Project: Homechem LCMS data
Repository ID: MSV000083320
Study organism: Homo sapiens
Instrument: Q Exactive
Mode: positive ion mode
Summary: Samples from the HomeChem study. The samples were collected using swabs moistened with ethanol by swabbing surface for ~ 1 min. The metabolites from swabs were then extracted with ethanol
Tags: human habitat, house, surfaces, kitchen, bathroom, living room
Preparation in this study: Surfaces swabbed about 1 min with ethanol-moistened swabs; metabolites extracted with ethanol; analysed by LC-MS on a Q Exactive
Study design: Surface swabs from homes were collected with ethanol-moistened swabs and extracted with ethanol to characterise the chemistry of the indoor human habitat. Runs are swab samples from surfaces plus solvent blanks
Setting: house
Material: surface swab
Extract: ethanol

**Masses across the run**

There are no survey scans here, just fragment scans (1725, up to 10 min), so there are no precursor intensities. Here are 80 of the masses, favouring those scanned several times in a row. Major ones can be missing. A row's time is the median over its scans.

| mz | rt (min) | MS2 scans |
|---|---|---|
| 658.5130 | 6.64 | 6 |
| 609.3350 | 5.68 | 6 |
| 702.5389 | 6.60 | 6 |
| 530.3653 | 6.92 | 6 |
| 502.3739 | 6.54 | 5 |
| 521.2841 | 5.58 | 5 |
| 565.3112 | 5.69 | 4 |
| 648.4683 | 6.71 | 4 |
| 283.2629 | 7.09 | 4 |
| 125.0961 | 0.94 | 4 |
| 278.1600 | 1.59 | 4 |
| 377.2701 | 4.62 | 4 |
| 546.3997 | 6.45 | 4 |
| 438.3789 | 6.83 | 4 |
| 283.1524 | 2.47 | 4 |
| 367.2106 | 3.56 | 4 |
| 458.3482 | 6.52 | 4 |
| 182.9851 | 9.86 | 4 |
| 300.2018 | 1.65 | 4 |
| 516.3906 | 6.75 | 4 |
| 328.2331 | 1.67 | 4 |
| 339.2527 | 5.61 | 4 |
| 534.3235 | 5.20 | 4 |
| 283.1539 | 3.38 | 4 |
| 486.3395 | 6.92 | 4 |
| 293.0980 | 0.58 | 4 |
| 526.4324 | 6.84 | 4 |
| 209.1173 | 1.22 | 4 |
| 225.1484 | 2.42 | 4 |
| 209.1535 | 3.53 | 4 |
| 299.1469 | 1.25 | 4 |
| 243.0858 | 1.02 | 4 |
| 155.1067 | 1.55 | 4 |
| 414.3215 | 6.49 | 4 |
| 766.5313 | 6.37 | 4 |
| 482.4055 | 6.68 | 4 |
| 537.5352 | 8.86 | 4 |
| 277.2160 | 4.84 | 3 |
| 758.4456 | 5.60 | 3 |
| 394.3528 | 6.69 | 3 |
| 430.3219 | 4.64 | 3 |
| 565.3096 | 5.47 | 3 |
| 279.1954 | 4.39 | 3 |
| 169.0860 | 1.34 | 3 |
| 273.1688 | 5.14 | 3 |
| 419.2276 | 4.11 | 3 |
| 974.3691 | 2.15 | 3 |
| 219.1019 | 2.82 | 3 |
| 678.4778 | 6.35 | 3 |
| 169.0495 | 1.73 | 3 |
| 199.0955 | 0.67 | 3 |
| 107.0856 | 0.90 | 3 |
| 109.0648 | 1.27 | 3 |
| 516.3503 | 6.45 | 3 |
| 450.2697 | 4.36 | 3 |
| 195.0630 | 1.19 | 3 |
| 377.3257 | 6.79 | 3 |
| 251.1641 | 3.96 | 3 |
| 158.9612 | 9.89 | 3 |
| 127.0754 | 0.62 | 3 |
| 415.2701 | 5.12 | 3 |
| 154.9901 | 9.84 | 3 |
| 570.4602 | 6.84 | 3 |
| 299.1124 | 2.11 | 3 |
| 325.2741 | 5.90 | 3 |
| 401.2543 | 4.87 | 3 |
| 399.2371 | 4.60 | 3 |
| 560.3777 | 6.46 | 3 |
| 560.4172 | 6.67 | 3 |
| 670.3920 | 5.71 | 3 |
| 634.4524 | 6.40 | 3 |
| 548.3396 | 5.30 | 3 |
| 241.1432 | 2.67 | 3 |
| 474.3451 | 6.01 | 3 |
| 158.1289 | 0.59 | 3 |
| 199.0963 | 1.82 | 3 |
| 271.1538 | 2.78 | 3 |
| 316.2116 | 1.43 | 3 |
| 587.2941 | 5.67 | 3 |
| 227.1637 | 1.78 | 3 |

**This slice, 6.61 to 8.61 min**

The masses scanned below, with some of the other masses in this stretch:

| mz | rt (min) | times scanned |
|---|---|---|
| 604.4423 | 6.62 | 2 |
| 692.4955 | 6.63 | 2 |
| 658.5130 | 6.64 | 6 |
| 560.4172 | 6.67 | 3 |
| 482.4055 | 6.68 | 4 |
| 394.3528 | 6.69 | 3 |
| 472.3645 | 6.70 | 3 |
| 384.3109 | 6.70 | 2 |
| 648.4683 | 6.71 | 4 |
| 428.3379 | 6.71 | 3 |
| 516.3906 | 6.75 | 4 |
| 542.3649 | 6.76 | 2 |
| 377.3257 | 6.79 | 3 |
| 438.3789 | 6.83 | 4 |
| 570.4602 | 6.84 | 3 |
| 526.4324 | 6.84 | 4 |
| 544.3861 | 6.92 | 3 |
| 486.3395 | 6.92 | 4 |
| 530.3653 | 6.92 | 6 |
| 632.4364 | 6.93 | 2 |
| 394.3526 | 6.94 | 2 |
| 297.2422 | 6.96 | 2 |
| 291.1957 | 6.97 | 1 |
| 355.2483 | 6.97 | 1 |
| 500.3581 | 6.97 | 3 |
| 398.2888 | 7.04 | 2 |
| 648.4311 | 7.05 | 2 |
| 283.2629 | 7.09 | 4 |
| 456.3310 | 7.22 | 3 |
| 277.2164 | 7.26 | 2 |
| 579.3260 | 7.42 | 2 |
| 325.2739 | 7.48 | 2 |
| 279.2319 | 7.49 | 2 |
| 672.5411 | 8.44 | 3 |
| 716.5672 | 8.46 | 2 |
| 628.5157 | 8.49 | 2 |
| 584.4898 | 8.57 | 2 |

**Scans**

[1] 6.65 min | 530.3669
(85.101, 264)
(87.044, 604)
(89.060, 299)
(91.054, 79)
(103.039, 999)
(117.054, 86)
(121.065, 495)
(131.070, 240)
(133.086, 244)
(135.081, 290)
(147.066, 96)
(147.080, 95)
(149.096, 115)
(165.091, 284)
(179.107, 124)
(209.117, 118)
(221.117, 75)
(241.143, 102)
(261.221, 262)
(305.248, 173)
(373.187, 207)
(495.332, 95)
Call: C28H52NO8+; most likely C28H48O8 as [M+NH4]+. No structure assigned. A better scan would help confirm this. Estimated probability 0.71.

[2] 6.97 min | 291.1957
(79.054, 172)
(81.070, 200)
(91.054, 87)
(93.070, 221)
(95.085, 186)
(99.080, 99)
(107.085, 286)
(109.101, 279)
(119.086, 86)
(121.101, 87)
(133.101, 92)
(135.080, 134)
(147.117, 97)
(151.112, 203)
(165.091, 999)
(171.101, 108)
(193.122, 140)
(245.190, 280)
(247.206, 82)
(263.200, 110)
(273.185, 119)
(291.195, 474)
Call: The ion is C18H27O3+. Estimated probability 1.00.

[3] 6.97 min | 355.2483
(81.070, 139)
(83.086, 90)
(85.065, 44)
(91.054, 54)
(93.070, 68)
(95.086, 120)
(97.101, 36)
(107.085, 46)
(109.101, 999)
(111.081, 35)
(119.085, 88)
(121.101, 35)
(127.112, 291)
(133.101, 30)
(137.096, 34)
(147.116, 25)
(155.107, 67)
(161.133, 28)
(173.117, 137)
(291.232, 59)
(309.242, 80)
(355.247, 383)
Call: The ion is C20H35O5+. Estimated probability 0.97.

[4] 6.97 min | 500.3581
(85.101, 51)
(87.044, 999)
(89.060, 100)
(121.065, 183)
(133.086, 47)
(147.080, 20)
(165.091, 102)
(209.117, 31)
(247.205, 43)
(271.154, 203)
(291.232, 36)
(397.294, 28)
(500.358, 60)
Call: Ion formula probably C27H50NO7+. Estimated probability 0.71.

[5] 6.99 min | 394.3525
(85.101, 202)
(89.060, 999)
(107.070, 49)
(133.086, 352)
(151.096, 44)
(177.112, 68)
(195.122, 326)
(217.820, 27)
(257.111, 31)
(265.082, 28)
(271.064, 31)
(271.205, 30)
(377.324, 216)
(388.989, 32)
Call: C21H48NO5+; most likely C21H44O5 as [M+NH4]+. No structure assigned. Estimated probability 0.94. Likely class: Organooxygen compounds.
Possible structures for C21H44O5 [M+NH4]+ (probability): 0.13 2-[2-[2-(2-tridecoxyethoxy)ethoxy]ethoxy]ethanol, CCCCCCCCCCCCCOCCOCCOCCOCCO | 0.06 2-[2-[2-(2-tridecan-7-yloxyethoxy)ethoxy]ethoxy]ethanol, CCCCCCC(CCCCCC)OCCOCCOCCOCCO | 0.04 CCCCCCCCCCCC(C)OCCOCCOCCOCCO (in silico) | 0.77 something else

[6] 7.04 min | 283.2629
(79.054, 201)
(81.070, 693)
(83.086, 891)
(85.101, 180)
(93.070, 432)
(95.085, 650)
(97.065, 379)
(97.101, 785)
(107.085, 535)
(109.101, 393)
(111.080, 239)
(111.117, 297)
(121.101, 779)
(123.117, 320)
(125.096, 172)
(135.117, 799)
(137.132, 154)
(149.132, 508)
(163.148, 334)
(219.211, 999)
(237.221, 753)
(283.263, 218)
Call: Tentative: FA 18:1 (C18H34O2, [M+H]+). Double-bond position and branching are not determined. Compound class: fatty acid.

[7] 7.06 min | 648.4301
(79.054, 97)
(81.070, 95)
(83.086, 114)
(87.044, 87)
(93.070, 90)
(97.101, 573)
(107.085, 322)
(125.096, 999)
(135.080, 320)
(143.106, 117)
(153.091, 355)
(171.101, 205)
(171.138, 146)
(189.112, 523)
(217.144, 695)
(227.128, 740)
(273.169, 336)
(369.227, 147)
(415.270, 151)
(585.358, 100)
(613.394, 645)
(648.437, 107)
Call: C33H62NO11+; most likely C33H58O11 as [M+NH4]+. No structure assigned. Estimated probability 0.99.

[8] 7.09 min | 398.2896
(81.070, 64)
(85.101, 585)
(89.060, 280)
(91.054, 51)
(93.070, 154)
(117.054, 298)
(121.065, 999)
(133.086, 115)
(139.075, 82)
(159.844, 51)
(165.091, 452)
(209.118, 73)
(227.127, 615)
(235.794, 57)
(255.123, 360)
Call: The ion is C22H40NO5+. Estimated probability 1.00.

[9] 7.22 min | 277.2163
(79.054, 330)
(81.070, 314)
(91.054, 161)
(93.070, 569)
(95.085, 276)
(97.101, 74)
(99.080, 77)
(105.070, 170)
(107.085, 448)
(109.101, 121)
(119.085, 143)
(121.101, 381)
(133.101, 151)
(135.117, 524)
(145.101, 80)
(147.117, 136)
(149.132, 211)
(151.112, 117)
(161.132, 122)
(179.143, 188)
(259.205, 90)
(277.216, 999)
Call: The ion is C18H29O2+. Estimated probability 1.00.

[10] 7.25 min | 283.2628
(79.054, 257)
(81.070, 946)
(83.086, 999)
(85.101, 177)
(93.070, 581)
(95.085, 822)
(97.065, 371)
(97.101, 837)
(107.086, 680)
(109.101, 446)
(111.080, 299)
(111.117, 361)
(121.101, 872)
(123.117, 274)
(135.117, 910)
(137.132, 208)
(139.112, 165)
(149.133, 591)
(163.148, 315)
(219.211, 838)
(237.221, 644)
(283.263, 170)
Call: The ion is C18H35O2+. Estimated probability 1.00.

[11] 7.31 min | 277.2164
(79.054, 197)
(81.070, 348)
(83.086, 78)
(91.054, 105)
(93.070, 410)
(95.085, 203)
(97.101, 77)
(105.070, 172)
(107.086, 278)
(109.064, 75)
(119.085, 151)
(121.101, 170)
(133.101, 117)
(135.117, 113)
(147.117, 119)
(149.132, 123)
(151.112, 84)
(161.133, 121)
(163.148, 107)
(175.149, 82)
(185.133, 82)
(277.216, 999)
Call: The ion is C18H29O2+. Estimated probability 1.00.

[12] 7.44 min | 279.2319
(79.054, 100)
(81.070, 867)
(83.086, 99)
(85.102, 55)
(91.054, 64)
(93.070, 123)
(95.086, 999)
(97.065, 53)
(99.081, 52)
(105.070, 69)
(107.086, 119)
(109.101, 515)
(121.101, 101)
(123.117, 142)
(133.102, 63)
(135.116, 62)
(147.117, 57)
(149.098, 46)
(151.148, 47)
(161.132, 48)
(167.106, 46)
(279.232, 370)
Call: [M+H]+ of C18H30O2. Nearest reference: FA 18:3; the fit is partial. (fatty acid)

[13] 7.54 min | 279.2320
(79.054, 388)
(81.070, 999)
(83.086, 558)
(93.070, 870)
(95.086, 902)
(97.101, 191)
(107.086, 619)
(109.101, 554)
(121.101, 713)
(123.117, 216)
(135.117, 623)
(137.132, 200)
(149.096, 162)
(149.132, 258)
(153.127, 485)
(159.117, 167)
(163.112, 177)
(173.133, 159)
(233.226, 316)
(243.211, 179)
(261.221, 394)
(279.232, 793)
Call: The ion is C18H31O2+. Estimated probability 1.00. Likely class: Fatty Acyls.

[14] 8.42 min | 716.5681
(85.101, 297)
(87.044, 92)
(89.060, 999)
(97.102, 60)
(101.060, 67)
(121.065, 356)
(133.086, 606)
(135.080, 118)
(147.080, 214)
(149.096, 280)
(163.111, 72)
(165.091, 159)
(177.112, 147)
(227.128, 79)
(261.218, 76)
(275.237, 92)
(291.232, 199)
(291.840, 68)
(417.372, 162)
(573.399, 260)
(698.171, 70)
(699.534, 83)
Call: C40H78NO9+; most likely C40H74O9 as [M+NH4]+. No structure assigned. Estimated probability 0.94.
Possible structures for C40H74O9 [M+NH4]+ (probability): 0.24 CCCCCCCCCCCCCCCCCCc1ccc(OCCOCCOCCOCCOCCOCCOCCOCCO)cc1 | 0.05 CCCCCCCCCOCCOCCOCCOCCOCCOCCOCCOCCOc1ccc(CCCCCCCCC)cc1 (in silico) | 0.71 something else

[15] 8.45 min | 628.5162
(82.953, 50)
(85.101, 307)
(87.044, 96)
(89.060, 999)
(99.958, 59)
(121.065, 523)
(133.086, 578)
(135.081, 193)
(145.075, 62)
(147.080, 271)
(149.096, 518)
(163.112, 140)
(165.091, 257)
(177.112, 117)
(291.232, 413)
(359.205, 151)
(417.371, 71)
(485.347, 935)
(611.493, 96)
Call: C36H70NO7+; most likely C36H66O7 as [M+NH4]+. No structure assigned. Estimated probability 0.96.
Possible structures for C36H66O7 [M+NH4]+ (probability): 0.09 CCCCCCCCCOCCOCCOCCOCCOCCOCCOc1ccc(CCCCCCCCC)cc1 (in silico) | 0.07 CCCCCCCCCCCCCCCCCCc1ccc(OCCOCCOCCOCCOCCOCCO)cc1 | 0.84 something else

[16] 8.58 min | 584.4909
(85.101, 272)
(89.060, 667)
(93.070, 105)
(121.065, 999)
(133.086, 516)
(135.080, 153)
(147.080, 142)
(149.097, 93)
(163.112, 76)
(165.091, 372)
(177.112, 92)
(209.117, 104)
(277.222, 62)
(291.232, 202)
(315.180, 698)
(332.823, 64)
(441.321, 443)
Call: C34H66NO6+; most likely C34H62O6 as [M+NH4]+. No structure assigned. Estimated probability 0.93.

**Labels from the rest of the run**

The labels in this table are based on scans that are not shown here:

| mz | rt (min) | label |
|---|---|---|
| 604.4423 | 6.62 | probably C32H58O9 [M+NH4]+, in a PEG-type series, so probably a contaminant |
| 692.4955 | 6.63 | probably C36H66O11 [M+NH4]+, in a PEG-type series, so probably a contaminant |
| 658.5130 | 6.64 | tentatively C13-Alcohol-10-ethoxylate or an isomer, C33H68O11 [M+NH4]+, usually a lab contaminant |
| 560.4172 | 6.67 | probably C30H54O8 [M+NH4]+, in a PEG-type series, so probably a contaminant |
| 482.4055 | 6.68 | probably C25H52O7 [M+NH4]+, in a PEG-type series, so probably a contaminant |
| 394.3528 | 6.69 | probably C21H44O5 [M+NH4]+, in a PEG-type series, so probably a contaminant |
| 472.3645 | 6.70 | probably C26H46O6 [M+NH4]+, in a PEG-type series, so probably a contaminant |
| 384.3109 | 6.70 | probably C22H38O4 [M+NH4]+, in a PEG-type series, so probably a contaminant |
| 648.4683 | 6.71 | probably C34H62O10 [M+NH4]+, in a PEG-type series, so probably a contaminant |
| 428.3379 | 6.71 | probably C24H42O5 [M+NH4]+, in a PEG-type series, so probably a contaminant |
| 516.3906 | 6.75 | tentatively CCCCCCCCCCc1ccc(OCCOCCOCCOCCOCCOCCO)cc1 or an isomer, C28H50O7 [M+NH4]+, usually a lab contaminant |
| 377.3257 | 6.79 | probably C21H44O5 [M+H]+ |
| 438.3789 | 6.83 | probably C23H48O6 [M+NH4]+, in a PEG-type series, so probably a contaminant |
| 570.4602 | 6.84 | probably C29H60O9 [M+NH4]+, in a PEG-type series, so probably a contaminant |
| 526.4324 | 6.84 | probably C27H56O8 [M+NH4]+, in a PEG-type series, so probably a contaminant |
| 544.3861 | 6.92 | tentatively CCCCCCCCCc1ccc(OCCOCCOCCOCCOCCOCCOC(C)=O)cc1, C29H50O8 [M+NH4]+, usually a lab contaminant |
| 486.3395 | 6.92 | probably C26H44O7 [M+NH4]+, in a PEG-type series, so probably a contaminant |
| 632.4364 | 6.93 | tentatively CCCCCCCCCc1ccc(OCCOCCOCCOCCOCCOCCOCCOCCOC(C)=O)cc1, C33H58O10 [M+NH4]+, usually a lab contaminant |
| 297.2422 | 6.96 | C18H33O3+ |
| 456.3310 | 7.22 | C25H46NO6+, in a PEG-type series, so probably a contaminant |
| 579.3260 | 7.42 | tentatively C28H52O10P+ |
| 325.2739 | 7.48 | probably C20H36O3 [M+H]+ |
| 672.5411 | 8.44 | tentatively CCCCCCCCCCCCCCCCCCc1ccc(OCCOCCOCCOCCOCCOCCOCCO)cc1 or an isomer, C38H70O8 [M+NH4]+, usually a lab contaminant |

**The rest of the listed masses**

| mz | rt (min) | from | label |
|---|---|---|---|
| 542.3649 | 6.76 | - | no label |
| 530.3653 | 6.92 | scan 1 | probably C28H48O8 [M+NH4]+, in a PEG-type series, so probably a contaminant |
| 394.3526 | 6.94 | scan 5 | probably C21H44O5 [M+NH4]+, in a PEG-type series, so probably a contaminant |
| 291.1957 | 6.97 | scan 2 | C18H27O3+ |
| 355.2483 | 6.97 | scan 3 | C20H35O5+ |
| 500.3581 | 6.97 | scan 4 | tentatively C27H50NO7+, in a PEG-type series, so probably a contaminant |
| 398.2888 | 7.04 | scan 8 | C22H40NO5+, in a PEG-type series, so probably a contaminant |
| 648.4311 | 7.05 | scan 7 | probably C33H58O11 [M+NH4]+ |
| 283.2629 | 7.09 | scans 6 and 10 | tentatively FA 18:1 or an isomer, C18H34O2 [M+H]+ |
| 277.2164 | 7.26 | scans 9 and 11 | C18H29O2+ |
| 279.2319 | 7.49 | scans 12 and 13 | tentatively FA 18:3 or an isomer, C18H30O2 [M+H]+ |
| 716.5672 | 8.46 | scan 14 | probably C40H74O9 [M+NH4]+, in a PEG-type series, so probably a contaminant |
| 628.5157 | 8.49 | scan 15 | probably C36H66O7 [M+NH4]+, in a PEG-type series, so probably a contaminant |
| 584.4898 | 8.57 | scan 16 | probably C34H62O6 [M+NH4]+, in a PEG-type series, so probably a contaminant |